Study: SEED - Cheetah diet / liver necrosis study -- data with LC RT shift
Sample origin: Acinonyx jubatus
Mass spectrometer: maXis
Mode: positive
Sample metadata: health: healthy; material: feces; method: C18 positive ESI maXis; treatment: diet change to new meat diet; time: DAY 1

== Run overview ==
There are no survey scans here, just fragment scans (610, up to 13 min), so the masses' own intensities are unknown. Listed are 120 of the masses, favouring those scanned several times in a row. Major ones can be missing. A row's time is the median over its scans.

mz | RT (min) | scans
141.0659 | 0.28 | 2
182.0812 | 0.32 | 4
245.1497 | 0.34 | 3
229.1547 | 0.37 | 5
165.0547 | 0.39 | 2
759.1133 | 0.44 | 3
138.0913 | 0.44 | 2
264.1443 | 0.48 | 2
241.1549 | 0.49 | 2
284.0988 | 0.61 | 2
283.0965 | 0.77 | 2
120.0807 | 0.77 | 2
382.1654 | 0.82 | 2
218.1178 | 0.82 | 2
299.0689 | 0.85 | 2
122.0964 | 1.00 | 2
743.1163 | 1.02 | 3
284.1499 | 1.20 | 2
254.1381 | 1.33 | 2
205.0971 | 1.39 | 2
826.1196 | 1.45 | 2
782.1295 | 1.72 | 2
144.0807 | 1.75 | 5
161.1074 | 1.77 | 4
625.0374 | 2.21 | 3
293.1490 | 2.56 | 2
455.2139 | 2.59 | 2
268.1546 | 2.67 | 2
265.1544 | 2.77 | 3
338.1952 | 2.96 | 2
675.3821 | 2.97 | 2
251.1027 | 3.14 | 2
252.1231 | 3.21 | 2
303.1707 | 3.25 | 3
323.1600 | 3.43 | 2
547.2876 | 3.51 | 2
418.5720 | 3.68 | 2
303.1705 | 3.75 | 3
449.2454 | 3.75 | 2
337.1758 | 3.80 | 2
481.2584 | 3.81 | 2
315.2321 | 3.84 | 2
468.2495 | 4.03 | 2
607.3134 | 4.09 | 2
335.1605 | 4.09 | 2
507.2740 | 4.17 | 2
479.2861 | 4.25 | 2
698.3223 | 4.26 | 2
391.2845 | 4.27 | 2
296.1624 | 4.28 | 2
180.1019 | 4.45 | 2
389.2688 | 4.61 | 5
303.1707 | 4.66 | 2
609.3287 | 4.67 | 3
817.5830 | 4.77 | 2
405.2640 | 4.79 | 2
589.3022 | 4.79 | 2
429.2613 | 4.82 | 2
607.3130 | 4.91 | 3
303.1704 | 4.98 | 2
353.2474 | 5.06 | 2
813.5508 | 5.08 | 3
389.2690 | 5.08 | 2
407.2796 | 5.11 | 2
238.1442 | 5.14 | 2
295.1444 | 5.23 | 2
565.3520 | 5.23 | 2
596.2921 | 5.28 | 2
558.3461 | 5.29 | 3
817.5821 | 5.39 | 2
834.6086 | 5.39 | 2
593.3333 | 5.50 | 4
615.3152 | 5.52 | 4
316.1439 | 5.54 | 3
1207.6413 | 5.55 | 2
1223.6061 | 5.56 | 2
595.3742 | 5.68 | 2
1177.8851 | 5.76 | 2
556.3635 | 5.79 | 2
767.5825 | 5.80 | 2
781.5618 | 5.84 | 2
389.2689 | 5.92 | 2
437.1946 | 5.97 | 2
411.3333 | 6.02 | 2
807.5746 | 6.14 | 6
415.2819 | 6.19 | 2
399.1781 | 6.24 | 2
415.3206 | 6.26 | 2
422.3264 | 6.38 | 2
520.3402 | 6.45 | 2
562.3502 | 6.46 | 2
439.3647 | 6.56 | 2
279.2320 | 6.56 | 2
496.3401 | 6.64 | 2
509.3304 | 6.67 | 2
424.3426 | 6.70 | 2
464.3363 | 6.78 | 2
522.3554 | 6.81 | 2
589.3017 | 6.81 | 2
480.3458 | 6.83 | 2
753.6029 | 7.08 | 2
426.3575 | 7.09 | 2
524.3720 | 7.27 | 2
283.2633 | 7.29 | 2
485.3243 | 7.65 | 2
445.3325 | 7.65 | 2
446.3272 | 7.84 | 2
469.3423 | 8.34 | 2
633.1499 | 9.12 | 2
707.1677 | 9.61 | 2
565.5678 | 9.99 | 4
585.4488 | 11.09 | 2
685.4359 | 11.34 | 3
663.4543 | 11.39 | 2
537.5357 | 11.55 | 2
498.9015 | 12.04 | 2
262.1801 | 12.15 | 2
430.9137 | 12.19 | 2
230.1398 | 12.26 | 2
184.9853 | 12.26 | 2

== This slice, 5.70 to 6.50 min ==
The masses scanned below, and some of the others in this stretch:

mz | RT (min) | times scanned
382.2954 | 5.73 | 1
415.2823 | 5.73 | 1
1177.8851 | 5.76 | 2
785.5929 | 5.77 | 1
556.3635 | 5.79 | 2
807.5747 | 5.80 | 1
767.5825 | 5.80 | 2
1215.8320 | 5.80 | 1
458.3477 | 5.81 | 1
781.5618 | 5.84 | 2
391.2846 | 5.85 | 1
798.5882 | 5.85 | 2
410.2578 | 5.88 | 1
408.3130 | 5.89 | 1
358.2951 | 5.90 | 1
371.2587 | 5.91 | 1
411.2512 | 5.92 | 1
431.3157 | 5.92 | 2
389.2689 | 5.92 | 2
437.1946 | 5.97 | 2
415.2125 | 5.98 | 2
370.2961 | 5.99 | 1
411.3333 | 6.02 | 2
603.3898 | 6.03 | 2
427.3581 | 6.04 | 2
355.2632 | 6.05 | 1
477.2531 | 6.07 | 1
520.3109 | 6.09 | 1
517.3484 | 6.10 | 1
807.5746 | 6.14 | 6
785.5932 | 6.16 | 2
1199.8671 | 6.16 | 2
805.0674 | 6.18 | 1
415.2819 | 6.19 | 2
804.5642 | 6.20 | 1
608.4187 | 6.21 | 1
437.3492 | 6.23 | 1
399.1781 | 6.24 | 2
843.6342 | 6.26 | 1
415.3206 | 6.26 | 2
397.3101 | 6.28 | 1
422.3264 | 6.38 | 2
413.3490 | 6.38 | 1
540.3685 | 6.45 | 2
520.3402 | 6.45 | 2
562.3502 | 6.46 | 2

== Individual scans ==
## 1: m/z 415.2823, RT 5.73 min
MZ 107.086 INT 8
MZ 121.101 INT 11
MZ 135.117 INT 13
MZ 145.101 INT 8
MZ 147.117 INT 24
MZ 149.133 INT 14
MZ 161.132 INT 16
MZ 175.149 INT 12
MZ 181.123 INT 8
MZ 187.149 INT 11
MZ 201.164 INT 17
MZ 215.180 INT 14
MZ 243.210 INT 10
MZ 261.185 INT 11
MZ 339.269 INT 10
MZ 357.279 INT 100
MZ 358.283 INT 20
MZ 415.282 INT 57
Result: Neutral formula C24H40O4 ([M+Na]+); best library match ChenoDeoxyCholic acid, SMILES CC(CCC(=O)O)C1CCC2C3C(O)CC4CC(O)CCC4(C)C3CCC12C. Alternative with the same formula: Isodeoxycholic acid (CC(CCC(=O)O)C1CCC2C3C(O)CC4CCCCC4(C)C3CC(O)C12C).
Peaks: 107.086 C8H11+; 121.101 C9H13+; 135.117 C10H15+; 145.101 C11H13+; 147.117 C11H15+; 149.133 C11H17+; 161.132 C12H17+; 175.149 C13H19+; 181.123 C11H17O2+; 187.149 C14H19+; 201.164 C15H21+; 215.180 C16H23+; 243.210 C18H27+; 261.185 C17H25O2+; 357.279 C24H37O2+; 415.282 C24H40NaO4+ (precursor)

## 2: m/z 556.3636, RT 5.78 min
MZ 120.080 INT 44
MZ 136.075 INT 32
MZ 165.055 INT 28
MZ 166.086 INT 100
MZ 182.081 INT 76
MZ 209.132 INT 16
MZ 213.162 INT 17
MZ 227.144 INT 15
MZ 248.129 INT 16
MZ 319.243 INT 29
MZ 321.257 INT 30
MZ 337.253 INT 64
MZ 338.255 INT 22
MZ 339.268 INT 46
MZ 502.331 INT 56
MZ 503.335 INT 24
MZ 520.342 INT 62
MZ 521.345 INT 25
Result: Ion C33H50NO6+, likely [M+H]+ of C33H49NO6; structure open.
Peaks: 120.080 C8H10N+; 136.075 C8H10NO+; 165.055 C9H9O3+; 166.086 C9H12NO2+; 182.081 C9H12NO3+; 209.132 C16H17+; 337.253 C24H33O+; 339.268 C24H35O+; 502.331 C33H44NO3+ (3 H2O lost); 520.342 C33H46NO4+ (2 H2O lost)
Structure candidates for C33H49NO6 [M+H]+, most likely first: Tyr-DCA, CC(CCC(=O)NC(Cc1ccc(O)cc1)C(=O)O)C1CCC2C3CCC4CC(O)CCC4(C)C3CC(O)C12C: 0.07; Tyr-CDCA, CC(CCC(=O)NC(Cc1ccc(O)cc1)C(=O)O)C1CCC2C3C(O)CC4CC(O)CCC4(C)C3CCC12C: 0.04; none of these: 0.89

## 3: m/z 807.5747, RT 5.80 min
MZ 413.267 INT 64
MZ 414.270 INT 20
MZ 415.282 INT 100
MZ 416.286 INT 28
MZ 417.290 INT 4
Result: Elutes with scan 1, and the two masses fit one molecule, C24H40O4, as [M+Na]+ there and [2M+Na]+ here. That would make the ion C48H80NaO8+.
Peaks: 413.267 C24H38NaO4+; 415.282 C24H40NaO4+

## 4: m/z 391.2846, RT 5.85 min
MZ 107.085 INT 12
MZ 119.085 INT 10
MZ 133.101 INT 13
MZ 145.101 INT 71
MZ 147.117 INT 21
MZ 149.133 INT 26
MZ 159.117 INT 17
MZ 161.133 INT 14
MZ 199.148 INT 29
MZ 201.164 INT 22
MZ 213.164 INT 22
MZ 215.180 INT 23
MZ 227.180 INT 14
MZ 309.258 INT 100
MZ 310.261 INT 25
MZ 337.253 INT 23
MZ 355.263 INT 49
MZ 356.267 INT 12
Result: Neutral formula C24H38O4 ([M+H]+); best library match 12-Ketolithocholic acid, SMILES C1CC2(C)C(CCC3C2CC(=O)C2(C)C(C(C)CCC(=O)O)CCC32)CC1O.
Peaks: 107.085 C8H11+; 119.085 C9H11+; 133.101 C10H13+; 145.101 C11H13+; 147.117 C11H15+; 149.133 C11H17+; 159.117 C12H15+; 161.133 C12H17+; 199.148 C15H19+; 201.164 C15H21+; 213.164 C16H21+; 215.180 C16H23+; 227.180 C17H23+; 309.258 C23H33+; 337.253 C24H33O+ (3 H2O lost); 355.263 C24H35O2+ (2 H2O lost)

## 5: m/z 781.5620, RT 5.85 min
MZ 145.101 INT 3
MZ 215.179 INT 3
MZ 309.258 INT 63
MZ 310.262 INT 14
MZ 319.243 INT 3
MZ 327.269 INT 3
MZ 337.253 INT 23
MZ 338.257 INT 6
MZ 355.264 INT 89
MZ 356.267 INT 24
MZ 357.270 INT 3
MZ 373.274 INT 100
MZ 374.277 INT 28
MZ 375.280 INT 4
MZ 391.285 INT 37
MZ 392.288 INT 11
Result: Appears at about the same time as scan 4, and the two masses fit one molecule, C24H38O4, as [M+H]+ there and [2M+H]+ here. That would make the ion C48H77O8+.
Peaks: 309.258 C23H33+; 337.253 C24H33O+; 355.264 C24H35O2+; 373.274 C24H37O3+; 391.285 C24H39O4+

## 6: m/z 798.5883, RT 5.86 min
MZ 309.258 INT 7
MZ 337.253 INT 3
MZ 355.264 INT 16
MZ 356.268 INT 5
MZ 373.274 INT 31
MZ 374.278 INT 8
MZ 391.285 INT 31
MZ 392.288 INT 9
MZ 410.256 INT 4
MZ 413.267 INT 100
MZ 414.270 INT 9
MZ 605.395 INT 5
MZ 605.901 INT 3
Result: Elutes with scan 4, and the two masses fit one molecule, C24H38O4, as [M+H]+ there and [2M+NH4]+ here. The ion is then C48H80NO8+.

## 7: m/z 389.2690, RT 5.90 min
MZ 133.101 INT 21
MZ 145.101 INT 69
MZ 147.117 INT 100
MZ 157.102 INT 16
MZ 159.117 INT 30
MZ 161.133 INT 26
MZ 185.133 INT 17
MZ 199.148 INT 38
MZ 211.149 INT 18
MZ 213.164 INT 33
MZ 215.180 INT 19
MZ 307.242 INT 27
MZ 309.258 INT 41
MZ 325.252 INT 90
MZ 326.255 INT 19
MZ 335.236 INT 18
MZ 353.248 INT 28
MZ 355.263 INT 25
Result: Ion formula C24H37O4+; adduct and structure open. Class: Steroids and steroid derivatives.
Peaks: 133.101 C10H13+; 145.101 C11H13+; 147.117 C11H15+; 157.102 C12H13+; 159.117 C12H15+; 161.133 C12H17+; 185.133 C14H17+; 199.148 C15H19+; 211.149 C16H19+; 213.164 C16H21+; 215.180 C16H23+; 307.242 C23H31+; 309.258 C23H33+ (CH4O4 lost); 325.252 C23H33O+ (CH2O2 + H2O lost); 335.236 C24H31O+ (3 H2O lost); 353.248 C24H33O2+ (2 H2O lost)

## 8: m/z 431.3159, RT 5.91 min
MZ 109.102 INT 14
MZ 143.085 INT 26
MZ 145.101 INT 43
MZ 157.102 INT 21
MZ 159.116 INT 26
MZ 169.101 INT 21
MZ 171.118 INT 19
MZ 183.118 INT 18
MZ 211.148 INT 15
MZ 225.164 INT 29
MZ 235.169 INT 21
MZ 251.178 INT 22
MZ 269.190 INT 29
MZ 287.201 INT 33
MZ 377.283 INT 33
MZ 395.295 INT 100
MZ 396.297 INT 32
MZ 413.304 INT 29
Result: Ion formula C27H43O4+; adduct and structure open. Class: Steroids and steroid derivatives.
Peaks: 109.102 C8H13+; 143.085 C11H11+; 145.101 C11H13+; 157.102 C12H13+; 159.116 C12H15+; 169.101 C13H13+; 171.118 C13H15+; 183.118 C14H15+; 211.148 C16H19+; 225.164 C17H21+; 235.169 C15H23O2+; 269.190 C19H25O+; 287.201 C19H27O2+; 377.283 C27H37O+ (3 H2O lost); 395.295 C27H39O2+ (2 H2O lost); 413.304 C27H41O3+ (H2O lost)

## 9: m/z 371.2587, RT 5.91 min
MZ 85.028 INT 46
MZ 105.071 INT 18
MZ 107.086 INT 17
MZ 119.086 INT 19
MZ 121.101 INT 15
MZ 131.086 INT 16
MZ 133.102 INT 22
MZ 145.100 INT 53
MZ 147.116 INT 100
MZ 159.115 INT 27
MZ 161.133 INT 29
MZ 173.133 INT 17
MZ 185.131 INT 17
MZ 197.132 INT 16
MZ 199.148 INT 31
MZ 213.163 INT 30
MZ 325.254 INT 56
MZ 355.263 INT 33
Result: Ion formula C24H35O3+; adduct and structure open. Class: Steroids and steroid derivatives.
Peaks: 85.028 C4H5O2+; 107.086 C8H11+; 119.086 C9H11+; 121.101 C9H13+; 131.086 C10H11+; 133.102 C10H13+; 145.100 C11H13+; 147.116 C11H15+; 161.133 C12H17+; 173.133 C13H17+; 197.132 C15H17+; 199.148 C15H19+; 213.163 C16H21+
Structure candidates for C24H34O3 [M+H]+, most likely first: CC(CCC(=O)O)C1CCC2C3C=CC4C=CCCC4(C)C3CC(=O)C12C (in silico): 0.10; 3-Oxo-5beta-chola-8(14),11-dien-24-oic Acid, CC(CCC(=O)O)C1CCC2=C3CCC4CC(=O)CCC4(C)C3C=CC21C: 0.04; none of these: 0.86

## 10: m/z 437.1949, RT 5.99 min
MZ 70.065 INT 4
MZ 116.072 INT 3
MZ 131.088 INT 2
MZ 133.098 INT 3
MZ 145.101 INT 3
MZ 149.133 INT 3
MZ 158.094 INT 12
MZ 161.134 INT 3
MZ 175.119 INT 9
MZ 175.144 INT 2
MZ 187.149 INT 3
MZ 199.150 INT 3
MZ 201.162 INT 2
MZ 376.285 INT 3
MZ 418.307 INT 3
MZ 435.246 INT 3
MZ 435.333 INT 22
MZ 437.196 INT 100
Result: Fragments with one fitting formula: 145.101 C11H13+, 70.065 C4H8N+. No confident formula. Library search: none.

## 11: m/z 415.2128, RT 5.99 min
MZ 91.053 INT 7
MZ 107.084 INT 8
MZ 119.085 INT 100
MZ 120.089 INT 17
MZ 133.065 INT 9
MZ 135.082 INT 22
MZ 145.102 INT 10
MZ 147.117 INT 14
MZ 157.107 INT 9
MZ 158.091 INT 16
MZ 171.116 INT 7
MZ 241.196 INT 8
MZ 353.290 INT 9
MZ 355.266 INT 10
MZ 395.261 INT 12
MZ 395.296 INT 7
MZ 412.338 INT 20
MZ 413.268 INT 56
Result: Tentative composition C24H31O6+.

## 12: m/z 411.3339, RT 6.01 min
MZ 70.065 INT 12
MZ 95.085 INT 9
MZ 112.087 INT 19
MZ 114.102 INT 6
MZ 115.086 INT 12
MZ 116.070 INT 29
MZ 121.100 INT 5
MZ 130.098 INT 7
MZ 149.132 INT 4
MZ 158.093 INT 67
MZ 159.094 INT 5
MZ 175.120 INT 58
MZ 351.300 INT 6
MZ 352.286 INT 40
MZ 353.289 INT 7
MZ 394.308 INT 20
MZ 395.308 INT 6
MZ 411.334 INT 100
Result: Tentatively the lipid FA 16:1 amide of arginine (C22H42N4O3, [M+H]+).
Peaks: 70.065 C4H8N+; 95.085 C7H11+; 112.087 C5H10N3+; 114.102 C5H12N3+; 115.086 C5H11N2O+; 116.070 C5H10NO2+; 121.100 C9H13+; 130.098 C5H12N3O+; 149.132 C11H17+; 158.093 C6H12N3O2+; 175.120 C6H15N4O2+; 351.300 C21H39N2O2+ (CH4N2O lost); 411.334 C22H43N4O3+ (precursor)

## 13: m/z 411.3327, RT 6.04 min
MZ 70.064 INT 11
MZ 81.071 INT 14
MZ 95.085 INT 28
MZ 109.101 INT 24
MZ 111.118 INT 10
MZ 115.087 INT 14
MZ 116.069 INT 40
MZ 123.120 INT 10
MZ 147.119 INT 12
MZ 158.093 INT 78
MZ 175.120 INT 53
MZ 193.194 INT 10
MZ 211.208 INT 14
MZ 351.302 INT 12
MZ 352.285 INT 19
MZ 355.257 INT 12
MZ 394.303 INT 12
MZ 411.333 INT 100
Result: Ion C22H43N4O3+, likely [M+H]+ of C22H42N4O3; structure open.
Peaks: 81.071 C6H9+; 95.085 C7H11+; 109.101 C8H13+; 115.087 C5H11N2O+; 158.093 C6H12N3O2+; 175.120 C6H15N4O2+; 193.194 C14H25+; 351.302 C21H39N2O2+ (CH4N2O lost); 352.285 C21H38NO3+ (CH5N3 lost); 411.333 C22H43N4O3+ (precursor)

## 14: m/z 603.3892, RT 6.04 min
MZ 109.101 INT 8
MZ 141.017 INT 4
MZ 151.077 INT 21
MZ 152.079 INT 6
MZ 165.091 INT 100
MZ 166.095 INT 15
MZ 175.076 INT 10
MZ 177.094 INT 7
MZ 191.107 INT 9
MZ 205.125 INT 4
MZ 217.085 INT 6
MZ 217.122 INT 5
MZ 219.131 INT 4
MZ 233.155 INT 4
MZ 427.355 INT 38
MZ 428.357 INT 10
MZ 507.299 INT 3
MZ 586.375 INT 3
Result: Fragments with one fitting formula: 165.091 C10H13O2+, 109.101 C8H13+. No confident formula. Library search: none.

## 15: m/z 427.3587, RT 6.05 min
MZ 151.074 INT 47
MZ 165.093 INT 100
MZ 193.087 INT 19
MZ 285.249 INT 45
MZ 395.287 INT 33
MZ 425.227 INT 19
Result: Tentative composition C29H47O2+. This scan alone may not settle the call. Much of the strong signal is not assigned to this ion.

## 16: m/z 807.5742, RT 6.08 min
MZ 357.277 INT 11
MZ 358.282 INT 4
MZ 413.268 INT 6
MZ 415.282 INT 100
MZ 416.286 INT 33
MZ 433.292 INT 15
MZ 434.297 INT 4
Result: Ion formula C48H80NaO8+; adduct and structure open.
Peaks: 357.277 C22H38NaO2+; 413.268 C26H37O4+; 415.282 C24H40NaO4+; 433.292 C24H42NaO5+

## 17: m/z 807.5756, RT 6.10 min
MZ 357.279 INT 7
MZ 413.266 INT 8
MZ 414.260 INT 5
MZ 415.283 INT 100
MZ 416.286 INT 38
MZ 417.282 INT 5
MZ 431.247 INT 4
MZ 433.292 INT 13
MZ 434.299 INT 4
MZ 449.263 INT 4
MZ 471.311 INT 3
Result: Ion formula C48H80NaO8+; adduct and structure open. Class: Steroids and steroid derivatives.
Peaks: 357.279 C24H37O2+; 413.266 C24H38NaO4+; 417.282 C20H42NaO7+; 433.292 C24H42NaO5+

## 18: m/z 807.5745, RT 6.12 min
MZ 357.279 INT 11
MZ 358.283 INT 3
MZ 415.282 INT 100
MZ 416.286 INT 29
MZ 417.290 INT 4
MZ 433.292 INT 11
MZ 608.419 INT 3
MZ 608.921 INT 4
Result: Ion formula C48H80NaO8+; adduct and structure open.
Peaks: 357.279 C24H37O2+; 415.282 C24H40NaO4+; 433.292 C24H42NaO5+

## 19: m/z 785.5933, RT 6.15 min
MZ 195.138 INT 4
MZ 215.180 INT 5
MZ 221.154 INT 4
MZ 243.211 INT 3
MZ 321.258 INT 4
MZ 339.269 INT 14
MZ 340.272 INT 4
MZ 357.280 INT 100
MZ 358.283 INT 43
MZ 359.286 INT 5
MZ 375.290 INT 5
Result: Ion formula C48H81O8+; adduct and structure open.
Peaks: 195.138 C12H19O2+; 215.180 C16H23+; 321.258 C24H33+; 339.269 C24H35O+; 357.280 C24H37O2+; 375.290 C24H39O3+

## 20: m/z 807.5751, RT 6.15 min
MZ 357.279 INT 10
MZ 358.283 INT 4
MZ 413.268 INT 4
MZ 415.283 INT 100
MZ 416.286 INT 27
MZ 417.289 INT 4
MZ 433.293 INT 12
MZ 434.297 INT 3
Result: Ion formula C48H80NaO8+; adduct and structure open.
Peaks: 357.279 C24H37O2+; 415.283 C24H40NaO4+; 433.293 C24H42NaO5+

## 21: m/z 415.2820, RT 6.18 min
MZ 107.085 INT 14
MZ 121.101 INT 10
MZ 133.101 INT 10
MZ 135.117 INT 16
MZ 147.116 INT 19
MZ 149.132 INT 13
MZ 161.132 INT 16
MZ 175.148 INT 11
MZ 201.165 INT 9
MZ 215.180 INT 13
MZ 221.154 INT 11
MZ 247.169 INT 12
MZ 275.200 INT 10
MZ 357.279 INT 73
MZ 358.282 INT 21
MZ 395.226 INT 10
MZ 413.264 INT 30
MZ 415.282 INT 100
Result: [M+Na]+ of Deoxycholic acid (C24H40O4); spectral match. CC(CCC(=O)O)C1CCC2C3CCC4CC(O)CCC4(C)C3CC(O)C12C The isomer ChenoDeoxyCholic acid (CC(CCC(=O)O)C1CCC2C3C(O)CC4CC(O)CCC4(C)C3CCC12C) fits about as well.
Peaks: 107.085 C8H11+; 121.101 C9H13+; 133.101 C10H13+; 135.117 C10H15+; 147.116 C11H15+; 149.132 C11H17+; 161.132 C12H17+; 175.148 C13H19+; 215.180 C16H23+; 221.154 C14H21O2+; 247.169 C16H23O2+; 275.200 C18H27O2+; 357.279 C24H37O2+; 415.282 C24H40NaO4+ (precursor)

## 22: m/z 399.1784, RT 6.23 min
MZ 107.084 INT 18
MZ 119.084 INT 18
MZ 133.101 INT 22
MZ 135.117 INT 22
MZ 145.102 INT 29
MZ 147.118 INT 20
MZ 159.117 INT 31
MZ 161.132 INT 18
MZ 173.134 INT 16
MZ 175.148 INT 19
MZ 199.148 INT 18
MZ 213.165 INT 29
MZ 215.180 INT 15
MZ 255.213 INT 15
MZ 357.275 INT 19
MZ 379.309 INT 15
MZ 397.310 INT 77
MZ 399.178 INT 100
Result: Ion C21H28NaO6+, likely [M+Na]+ of C21H28O6; structure open. Another ion of the same compound would help confirm this.
Peaks: 133.101 C10H13+; 135.117 C10H15+; 145.102 C11H13+; 159.117 C12H15+; 161.132 C12H17+; 175.148 C13H19+; 199.148 C15H19+; 213.165 C16H21+; 215.180 C16H23+; 399.178 C21H28NaO6+ (precursor)

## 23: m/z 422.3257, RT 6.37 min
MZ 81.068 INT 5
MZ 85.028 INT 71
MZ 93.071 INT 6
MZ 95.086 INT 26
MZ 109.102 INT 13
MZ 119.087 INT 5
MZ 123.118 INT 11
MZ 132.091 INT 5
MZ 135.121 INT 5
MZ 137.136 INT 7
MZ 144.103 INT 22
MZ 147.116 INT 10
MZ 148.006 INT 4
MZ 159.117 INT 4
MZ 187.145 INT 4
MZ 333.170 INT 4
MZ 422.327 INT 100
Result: Fragments with one fitting formula: 159.117 C12H15+, 147.116 C11H15+, 95.086 C7H11+, 85.028 C4H5O2+. No confident formula. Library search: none.

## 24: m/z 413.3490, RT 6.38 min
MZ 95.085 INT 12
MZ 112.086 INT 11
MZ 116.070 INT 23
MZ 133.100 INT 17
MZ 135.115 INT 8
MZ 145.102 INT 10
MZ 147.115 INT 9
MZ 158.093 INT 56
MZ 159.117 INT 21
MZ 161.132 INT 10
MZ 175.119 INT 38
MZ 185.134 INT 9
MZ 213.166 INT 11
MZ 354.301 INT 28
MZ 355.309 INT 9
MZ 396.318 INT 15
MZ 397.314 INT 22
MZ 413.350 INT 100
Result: Tentatively C16:0 N-Acyl Arginine, CCCCCCCCCCCCCCCC(=O)NC(CCCN=C(N)N)C(=O)O or a related isomer (C22H44N4O3, [M+H]+).
Peaks: 95.085 C7H11+; 112.086 C5H10N3+; 116.070 C5H10NO2+; 133.100 C10H13+; 145.102 C11H13+; 158.093 C6H12N3O2+; 159.117 C12H15+; 161.132 C12H17+; 175.119 C6H15N4O2+; 354.301 C21H40NO3+ (CH5N3 lost); 413.350 C22H45N4O3+ (precursor)
Structure candidates for C22H44N4O3 [M+H]+, most likely first: C16:0 N-Acyl Arginine, CCCCCCCCCCCCCCCC(=O)NC(CCCN=C(N)N)C(=O)O: 0.26; none of these: 0.74

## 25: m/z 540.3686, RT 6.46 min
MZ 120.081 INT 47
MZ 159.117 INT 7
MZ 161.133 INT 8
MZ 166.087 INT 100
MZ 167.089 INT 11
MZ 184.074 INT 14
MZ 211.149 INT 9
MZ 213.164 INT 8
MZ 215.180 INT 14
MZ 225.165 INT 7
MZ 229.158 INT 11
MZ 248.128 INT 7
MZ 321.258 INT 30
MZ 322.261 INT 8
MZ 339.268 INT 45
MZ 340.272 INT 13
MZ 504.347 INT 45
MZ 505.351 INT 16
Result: Phe-DCA, C33H49NO5, [M+H]+, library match (level 2). SMILES CC(CCC(=O)NC(Cc1ccccc1)C(=O)O)C1CCC2C3CCC4CC(O)CCC4(C)C3CC(O)C12C The isomer Phenylalanine conjugated chenodeoxycholic acid (CC(CCC(=O)NC(Cc1ccccc1)C(=O)O)C1CCC2C3C(O)CC4CC(O)CCC4(C)C3CCC12C) fits about as well.
Peaks: 120.081 C8H10N+; 159.117 C12H15+; 161.133 C12H17+; 166.087 C9H12NO2+; 213.164 C16H21+; 215.180 C16H23+; 225.165 C17H21+; 229.158 C16H21O+; 248.128 C14H18NO3+; 321.258 C24H33+; 339.268 C24H35O+; 504.347 C33H46NO3+ (2 H2O lost)

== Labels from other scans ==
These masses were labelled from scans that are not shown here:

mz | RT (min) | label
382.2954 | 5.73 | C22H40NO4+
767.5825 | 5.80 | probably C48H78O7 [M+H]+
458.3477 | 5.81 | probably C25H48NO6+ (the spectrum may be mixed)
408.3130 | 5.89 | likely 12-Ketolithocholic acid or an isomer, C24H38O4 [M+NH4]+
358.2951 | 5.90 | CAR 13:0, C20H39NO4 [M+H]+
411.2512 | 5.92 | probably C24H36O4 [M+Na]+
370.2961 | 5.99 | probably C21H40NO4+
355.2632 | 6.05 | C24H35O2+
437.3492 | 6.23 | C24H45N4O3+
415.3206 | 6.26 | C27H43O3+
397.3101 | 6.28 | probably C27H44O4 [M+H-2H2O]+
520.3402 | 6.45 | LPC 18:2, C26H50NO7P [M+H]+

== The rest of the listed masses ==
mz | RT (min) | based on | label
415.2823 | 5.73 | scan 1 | putatively ChenoDeoxyCholic acid or an isomer, C24H40O4 [M+Na]+
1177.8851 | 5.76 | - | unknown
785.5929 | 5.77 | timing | probably [2M+H]+ of the molecule that gives 415.2823 (putatively ChenoDeoxyCholic acid or an isomer)
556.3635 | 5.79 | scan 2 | probably C33H49NO6 [M+H]+
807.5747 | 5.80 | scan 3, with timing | probably [2M+Na]+ of the molecule that gives 415.2823 (putatively ChenoDeoxyCholic acid or an isomer)
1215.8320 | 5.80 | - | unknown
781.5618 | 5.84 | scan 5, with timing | probably [2M+H]+ of the molecule that gives 391.2846 (putatively 12-Ketolithocholic acid)
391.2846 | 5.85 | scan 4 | putatively 12-Ketolithocholic acid, C24H38O4 [M+H]+
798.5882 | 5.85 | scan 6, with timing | probably [2M+NH4]+ of the molecule that gives 391.2846 (putatively 12-Ketolithocholic acid)
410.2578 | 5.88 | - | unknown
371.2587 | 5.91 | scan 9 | C24H35O3+
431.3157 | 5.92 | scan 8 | C27H43O4+
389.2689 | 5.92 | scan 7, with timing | probably [M+H]+ of the molecule that gives 411.2512 (C24H36O4)
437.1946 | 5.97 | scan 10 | unknown
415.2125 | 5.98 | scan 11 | tentatively C24H31O6+
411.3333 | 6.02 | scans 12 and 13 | tentatively FA 16:1 amide of arginine, C22H42N4O3 [M+H]+
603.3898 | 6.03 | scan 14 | unknown
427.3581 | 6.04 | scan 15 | tentatively C29H47O2+ (the spectrum may be mixed)
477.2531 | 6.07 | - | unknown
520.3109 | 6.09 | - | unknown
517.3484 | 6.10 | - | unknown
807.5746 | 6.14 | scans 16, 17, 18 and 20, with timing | probably [2M+Na]+ of the molecule that gives 415.2819 (putatively Deoxycholic acid or an isomer)
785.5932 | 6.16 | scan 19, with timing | probably [2M+H]+ of the molecule that gives 415.2819 (putatively Deoxycholic acid or an isomer)
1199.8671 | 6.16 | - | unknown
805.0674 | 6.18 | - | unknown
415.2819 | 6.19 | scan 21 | putatively Deoxycholic acid or an isomer, C24H40O4 [M+Na]+
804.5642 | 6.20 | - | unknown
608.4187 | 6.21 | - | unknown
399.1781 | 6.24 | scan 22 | probably C21H28O6 [M+Na]+
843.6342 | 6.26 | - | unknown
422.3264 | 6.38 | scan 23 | unknown
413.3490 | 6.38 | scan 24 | tentatively C16:0 N-Acyl Arginine or an isomer, C22H44N4O3 [M+H]+
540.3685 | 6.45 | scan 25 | putatively Phe-DCA or an isomer, C33H49NO5 [M+H]+
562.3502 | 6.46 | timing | probably [M+Na]+ of the molecule that gives 540.3685 (putatively Phe-DCA or an isomer)

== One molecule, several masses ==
- At 5.73 min, 3 masses probably come from one molecule, putatively ChenoDeoxyCholic acid or an isomer (C24H40O4): 415.2823 [M+Na]+, 785.5929 [2M+H]+ and 807.5747 [2M+Na]+.
- At 5.85 min, 3 masses probably come from one molecule, putatively 12-Ketolithocholic acid (C24H38O4): 391.2846 [M+H]+, 781.5618 [2M+H]+ and 798.5882 [2M+NH4]+.
- At 5.92 min, 2 masses probably come from one molecule, C24H36O4: 411.2512 [M+Na]+ and 389.2689 [M+H]+.
- At 6.19 min, 3 masses probably come from one molecule, putatively Deoxycholic acid or an isomer (C24H40O4): 415.2819 [M+Na]+, 785.5932 [2M+H]+ and 807.5746 [2M+Na]+.
- At 6.45 min, 2 masses probably come from one molecule, putatively Phe-DCA or an isomer (C33H49NO5): 540.3685 [M+H]+ and 562.3502 [M+Na]+.